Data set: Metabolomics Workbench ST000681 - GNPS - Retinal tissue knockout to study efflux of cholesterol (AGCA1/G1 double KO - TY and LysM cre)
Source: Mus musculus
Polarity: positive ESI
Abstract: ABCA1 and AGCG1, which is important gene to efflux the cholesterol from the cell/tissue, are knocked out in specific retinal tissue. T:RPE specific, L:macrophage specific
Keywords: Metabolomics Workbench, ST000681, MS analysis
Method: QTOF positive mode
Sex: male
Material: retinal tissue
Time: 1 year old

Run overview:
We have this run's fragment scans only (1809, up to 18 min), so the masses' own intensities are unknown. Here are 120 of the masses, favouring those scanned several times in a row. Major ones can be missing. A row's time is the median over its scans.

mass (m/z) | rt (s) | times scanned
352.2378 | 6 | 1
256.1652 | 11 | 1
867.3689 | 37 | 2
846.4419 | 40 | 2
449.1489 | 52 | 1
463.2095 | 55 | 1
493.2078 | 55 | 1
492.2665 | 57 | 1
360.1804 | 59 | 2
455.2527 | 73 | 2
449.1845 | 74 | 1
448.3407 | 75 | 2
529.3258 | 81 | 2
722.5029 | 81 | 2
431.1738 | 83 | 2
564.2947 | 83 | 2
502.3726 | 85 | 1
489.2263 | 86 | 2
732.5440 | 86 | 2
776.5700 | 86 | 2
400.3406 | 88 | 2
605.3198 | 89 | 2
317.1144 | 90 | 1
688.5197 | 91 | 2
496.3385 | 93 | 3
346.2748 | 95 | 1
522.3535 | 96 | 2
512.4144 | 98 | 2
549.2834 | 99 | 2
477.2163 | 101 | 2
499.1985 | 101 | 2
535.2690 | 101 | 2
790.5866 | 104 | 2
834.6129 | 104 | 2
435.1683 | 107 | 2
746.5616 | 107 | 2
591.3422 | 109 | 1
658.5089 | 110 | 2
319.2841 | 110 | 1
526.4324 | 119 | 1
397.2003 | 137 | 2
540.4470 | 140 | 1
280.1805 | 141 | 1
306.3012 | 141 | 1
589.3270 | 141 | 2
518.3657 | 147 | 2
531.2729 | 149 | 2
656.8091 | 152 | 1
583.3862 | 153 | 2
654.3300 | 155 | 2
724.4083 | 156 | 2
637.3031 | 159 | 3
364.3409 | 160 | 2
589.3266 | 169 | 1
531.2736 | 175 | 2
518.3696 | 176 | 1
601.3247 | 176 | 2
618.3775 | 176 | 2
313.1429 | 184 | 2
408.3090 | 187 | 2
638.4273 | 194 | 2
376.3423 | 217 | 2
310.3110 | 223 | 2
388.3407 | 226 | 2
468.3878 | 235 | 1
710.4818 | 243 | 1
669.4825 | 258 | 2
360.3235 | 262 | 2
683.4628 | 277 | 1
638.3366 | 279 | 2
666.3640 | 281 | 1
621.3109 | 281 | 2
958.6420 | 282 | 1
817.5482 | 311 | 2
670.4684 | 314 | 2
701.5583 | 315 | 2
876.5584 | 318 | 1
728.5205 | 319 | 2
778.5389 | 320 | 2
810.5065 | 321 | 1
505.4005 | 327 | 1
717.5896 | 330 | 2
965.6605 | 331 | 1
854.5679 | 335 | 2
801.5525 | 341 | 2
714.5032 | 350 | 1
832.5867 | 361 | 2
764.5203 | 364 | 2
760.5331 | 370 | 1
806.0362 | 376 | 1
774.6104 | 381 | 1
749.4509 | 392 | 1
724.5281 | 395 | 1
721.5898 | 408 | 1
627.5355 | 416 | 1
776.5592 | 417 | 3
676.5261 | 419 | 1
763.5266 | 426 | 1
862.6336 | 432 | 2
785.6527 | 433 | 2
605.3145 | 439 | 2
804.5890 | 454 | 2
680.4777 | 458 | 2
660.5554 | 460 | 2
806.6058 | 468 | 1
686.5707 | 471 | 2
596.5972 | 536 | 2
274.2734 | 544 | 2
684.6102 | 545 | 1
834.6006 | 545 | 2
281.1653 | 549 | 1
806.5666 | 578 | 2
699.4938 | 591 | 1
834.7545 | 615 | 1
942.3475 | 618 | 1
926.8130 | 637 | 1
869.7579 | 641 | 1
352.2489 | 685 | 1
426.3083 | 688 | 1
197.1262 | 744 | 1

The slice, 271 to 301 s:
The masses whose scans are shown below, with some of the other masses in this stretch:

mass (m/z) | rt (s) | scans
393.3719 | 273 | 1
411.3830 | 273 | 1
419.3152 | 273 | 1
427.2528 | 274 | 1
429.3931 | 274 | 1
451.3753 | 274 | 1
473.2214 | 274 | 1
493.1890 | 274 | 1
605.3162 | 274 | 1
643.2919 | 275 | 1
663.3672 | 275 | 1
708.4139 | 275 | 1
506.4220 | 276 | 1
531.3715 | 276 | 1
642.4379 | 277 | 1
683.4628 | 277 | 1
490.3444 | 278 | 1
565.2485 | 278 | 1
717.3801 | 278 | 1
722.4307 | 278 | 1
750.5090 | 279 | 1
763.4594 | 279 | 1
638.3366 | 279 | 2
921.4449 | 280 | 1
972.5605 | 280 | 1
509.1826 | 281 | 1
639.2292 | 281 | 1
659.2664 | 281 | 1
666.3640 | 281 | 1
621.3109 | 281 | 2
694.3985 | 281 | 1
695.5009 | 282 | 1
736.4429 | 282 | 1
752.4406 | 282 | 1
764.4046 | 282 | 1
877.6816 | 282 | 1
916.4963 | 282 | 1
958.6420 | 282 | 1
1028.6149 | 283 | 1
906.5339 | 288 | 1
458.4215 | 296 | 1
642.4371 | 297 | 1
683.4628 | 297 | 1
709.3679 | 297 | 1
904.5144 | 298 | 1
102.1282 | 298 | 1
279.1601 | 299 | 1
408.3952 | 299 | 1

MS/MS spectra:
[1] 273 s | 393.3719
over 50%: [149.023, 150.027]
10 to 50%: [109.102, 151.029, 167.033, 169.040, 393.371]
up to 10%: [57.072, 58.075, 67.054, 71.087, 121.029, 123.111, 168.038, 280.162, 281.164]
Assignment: Composition C26H49O2+; not identified further. Another ion of the same compound would help confirm this. Some main peaks are unassigned, so the spectrum may be mixed.

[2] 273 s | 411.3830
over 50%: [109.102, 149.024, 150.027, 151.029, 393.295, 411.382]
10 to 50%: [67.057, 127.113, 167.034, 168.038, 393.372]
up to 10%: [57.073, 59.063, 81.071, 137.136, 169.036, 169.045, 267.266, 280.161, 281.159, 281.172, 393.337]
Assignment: Ion C26H51O3+, likely [M+H]+ of C26H50O3; structure open.

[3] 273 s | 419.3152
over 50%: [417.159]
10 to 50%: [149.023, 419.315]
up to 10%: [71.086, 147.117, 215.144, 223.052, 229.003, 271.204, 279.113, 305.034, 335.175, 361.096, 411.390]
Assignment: Best ion formula, uncertain: C26H43O4+. Some main peaks are unassigned, so the spectrum may be mixed.

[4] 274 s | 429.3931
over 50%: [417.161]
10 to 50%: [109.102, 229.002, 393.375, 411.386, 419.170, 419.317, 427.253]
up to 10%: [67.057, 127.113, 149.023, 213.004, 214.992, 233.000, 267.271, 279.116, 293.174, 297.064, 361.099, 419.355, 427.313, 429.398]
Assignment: Best ion formula, uncertain: C26H53O4+. Some main peaks are unassigned, so the spectrum may be mixed.

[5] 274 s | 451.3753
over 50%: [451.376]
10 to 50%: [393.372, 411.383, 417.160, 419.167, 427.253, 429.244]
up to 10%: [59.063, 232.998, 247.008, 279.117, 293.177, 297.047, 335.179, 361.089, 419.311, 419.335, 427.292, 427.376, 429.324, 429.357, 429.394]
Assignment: Composition C26H52NaO4+; not identified further. Another ion of the same compound would help confirm this.

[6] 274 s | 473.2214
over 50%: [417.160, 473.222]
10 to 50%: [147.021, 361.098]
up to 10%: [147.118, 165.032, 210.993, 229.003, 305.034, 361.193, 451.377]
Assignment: Ranked ion formulas (unconfirmed): C23H39O6P2+, score 0.28. Losses from the precursor: C4H8 to 417.160.

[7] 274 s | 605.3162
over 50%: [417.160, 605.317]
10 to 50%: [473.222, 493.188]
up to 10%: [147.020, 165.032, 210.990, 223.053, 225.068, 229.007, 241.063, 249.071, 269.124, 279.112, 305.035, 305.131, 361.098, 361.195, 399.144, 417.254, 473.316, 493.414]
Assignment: Ion C33H51O6P2+, likely [M+H]+ of C33H50O6P2; structure open. Estimated probability 0.73.
Annotated peaks:
  223.053: C11H12O3P+
  225.068: C11H14O3P+
  361.098: C15H23O6P2+
  361.195: C21H30O3P+
  417.160: C19H31O6P2+ (loss of C14H20)
  605.317: C33H51O6P2+ (precursor)

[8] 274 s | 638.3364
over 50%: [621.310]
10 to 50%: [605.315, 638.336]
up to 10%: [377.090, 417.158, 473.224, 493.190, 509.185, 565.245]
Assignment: Best ion formula, uncertain: C33H54NO7P2+. Another ion of the same compound would help confirm this. Estimated probability 0.73.
Annotated peaks:
  417.158: C19H31O6P2+
  509.185: C25H35O7P2+ (loss of C8H19N)
  621.310: C33H51O7P2+ (loss of NH3)
  638.336: C33H54NO7P2+ (precursor)

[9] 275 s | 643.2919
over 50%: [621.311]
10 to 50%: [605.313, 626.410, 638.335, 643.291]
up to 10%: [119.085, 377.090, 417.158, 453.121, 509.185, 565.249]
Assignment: Ion C33H50NaO7P2+, likely [M+Na]+ of C33H50O7P2; structure open. Some main peaks are unassigned, so the spectrum may be mixed.

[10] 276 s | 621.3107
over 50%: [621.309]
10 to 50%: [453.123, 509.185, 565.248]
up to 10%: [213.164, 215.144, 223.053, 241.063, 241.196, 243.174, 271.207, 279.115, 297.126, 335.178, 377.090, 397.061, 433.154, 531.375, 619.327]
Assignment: Ion C33H51O7P2+, likely [M+H]+ of C33H50O7P2; structure open. Estimated probability 0.94.
Annotated peaks:
  215.144: C15H19O+
  223.053: C11H12O3P+
  271.207: C19H27O+
  279.115: C15H20O3P+
  335.178: C19H28O3P+
  397.061: C17H19O7P2+
  433.154: C19H31O7P2+ (loss of C14H20)
  453.123: C21H27O7P2+ (loss of C12H24)
  509.185: C25H35O7P2+ (loss of C8H16)
  565.248: C29H43O7P2+ (loss of C4H8)
  621.309: C33H51O7P2+ (precursor)

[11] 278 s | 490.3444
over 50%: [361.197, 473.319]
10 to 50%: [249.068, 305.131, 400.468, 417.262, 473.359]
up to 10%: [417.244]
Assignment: Best ion formula, uncertain: C29H49NO3P+. Estimated probability 0.64.
Annotated peaks:
  249.068: C13H14O3P+
  305.131: C17H22O3P+ (loss of C12H27N)
  473.319: C29H46O3P+ (loss of NH3)

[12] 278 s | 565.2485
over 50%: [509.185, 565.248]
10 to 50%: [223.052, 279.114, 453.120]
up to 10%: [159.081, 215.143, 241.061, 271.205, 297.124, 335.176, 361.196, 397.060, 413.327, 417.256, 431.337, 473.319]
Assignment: Best ion formula, uncertain: C29H43O7P2+. Estimated probability 0.58.
Annotated peaks:
  215.143: C15H19O+
  223.052: C11H12O3P+
  271.205: C19H27O+
  361.196: C28H25+
  397.060: C17H19O7P2+ (loss of C12H24)
  509.185: C25H35O7P2+ (loss of C4H8)
  565.248: C29H43O7P2+ (precursor)

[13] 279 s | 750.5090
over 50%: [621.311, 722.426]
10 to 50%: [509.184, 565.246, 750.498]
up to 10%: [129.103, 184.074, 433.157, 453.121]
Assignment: Best ion formula, uncertain: C42H73NO8P+. Some main peaks are unassigned, so the spectrum may be mixed.

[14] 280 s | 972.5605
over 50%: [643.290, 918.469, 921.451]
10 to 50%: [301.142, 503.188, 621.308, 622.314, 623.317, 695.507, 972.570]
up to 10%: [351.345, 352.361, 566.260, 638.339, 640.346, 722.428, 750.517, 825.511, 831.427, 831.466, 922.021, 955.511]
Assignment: Lipid: PI 44:12 (C53H79O13P, [M+NH4]+).
Annotated peaks:
  301.142: C11H26O7P+
  622.314: C32H49NO9P+
  643.290: C31H48O12P+
  972.570: C53H83NO13P+ (precursor)

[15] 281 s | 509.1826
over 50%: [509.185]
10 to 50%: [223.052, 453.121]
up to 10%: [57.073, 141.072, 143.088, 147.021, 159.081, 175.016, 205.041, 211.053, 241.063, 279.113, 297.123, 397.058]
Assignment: Reads as metal adduct ion. Estimated probability 0.66.

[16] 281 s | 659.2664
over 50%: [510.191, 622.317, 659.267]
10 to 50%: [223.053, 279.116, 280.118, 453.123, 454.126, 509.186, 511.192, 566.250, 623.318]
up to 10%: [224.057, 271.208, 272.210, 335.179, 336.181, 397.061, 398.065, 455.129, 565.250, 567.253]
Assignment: Appears at about the same time as scan 10, and together they fit one molecule, C33H50O7P2, as [M+H]+ there and [M+K]+ here. The ion is then C33H50KO7P2+.

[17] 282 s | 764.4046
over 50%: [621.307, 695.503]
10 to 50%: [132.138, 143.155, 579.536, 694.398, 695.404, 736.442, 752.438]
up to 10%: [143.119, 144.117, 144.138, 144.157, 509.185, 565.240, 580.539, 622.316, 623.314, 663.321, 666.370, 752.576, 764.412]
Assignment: By mass alone: 143.155 C8H19N2+, 143.119 C7H15N2O+, 132.138 C7H18NO+.

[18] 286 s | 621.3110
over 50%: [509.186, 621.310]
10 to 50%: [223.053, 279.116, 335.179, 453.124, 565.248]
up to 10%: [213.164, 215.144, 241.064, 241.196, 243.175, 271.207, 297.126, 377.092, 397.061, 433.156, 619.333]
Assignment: Ion C33H51O7P2+, likely [M+H]+ of C33H50O7P2; structure open. Estimated probability 0.95. Likely class: Benzene and substituted derivatives.
Annotated peaks:
  215.144: C15H19O+
  223.053: C11H12O3P+
  271.207: C19H27O+
  397.061: C17H19O7P2+
  433.156: C19H31O7P2+ (loss of C14H20)
  453.124: C21H27O7P2+ (loss of C12H24)
  509.186: C25H35O7P2+ (loss of C8H16)
  565.248: C29H43O7P2+ (loss of C4H8)
  621.310: C33H51O7P2+ (precursor)

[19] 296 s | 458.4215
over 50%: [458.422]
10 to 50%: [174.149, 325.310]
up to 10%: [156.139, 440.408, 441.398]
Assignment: Ion C27H56NO4+, likely [M+H]+ of C27H55NO4; structure open. Estimated probability 0.94. Likely class: Fatty Acyls.
Annotated peaks:
  156.139: C9H18NO+
  174.149: C9H20NO2+
  325.310: C21H41O2+ (loss of C6H15NO2)
  440.408: C27H54NO3+ (loss of H2O)
  458.422: C27H56NO4+ (precursor)
Structure candidates for C27H55NO4 [M+H]+, most likely first:
  CCCCCCCCCCCCCCCCCC(=O)OC(C)CN(CC(C)O)CC(C)O (in silico) (0.10)
  other (0.90)

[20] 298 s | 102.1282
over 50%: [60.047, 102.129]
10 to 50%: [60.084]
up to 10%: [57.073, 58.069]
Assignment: Best ion formula, uncertain: C6H16N+.

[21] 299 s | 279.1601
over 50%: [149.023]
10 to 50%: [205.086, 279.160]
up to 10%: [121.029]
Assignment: [M+H]+ of C16H22O4; a weak lead is Dibutyl phthalate, CCCCOC(=O)c1ccccc1C(=O)OCCCC or something close to it. Estimated probability 0.52. Likely class: Benzene and substituted derivatives.
Annotated peaks:
  121.029: C7H5O2+ (loss of C9H18O2)
  149.023: C8H5O3+ (loss of C8H18O)
  205.086: C12H13O3+ (loss of C4H10O)
  279.160: C16H23O4+ (precursor)

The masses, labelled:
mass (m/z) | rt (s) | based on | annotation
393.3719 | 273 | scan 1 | probably C26H49O2+ (the spectrum may be mixed)
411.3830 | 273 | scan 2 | probably C26H50O3 [M+H]+
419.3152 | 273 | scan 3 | tentatively C26H43O4+ (the spectrum may be mixed)
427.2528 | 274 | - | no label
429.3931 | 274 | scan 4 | tentatively C26H53O4+ (the spectrum may be mixed)
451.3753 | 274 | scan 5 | probably C26H52NaO4+
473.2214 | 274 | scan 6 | no label
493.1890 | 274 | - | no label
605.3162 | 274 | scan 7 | probably C33H50O6P2 [M+H]+
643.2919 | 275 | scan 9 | probably C33H50O7P2 [M+Na]+ (the spectrum may be mixed)
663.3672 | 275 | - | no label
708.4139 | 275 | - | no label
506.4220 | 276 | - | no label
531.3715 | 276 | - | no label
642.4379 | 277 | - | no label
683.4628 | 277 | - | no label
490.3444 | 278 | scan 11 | tentatively C29H49NO3P+
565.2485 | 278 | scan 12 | tentatively C29H43O7P2+
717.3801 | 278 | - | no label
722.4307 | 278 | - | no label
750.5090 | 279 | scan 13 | tentatively C42H73NO8P+ (the spectrum may be mixed)
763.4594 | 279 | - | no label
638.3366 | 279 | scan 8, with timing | probably [M+NH4]+ of the molecule that gives 621.3109 (C33H50O7P2)
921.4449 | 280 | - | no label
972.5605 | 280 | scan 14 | PI 44:12, C53H79O13P [M+NH4]+
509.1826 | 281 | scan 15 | probably a metal adduct ion
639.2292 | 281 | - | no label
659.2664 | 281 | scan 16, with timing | probably [M+K]+ of the molecule that gives 621.3109 (C33H50O7P2)
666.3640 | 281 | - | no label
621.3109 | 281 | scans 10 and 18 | probably C33H50O7P2 [M+H]+
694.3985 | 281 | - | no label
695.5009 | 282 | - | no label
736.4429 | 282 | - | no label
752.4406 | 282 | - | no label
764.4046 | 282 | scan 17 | no label
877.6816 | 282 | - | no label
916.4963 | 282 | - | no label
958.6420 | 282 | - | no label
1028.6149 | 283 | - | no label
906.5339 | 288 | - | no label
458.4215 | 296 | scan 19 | probably C27H55NO4 [M+H]+
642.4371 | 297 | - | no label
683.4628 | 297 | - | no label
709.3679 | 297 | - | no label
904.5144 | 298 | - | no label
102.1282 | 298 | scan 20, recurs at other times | tentatively C6H16N+ (perhaps background, or a peak's tail)
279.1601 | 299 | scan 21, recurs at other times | tentatively Dibutyl phthalate or an isomer, C16H22O4 [M+H]+, usually a lab contaminant (perhaps background, or a peak's tail)
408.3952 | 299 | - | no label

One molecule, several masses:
- At 281 s, 3 masses probably come from one molecule, C33H50O7P2: 621.3109 [M+H]+, 638.3366 [M+NH4]+ and 659.2664 [M+K]+.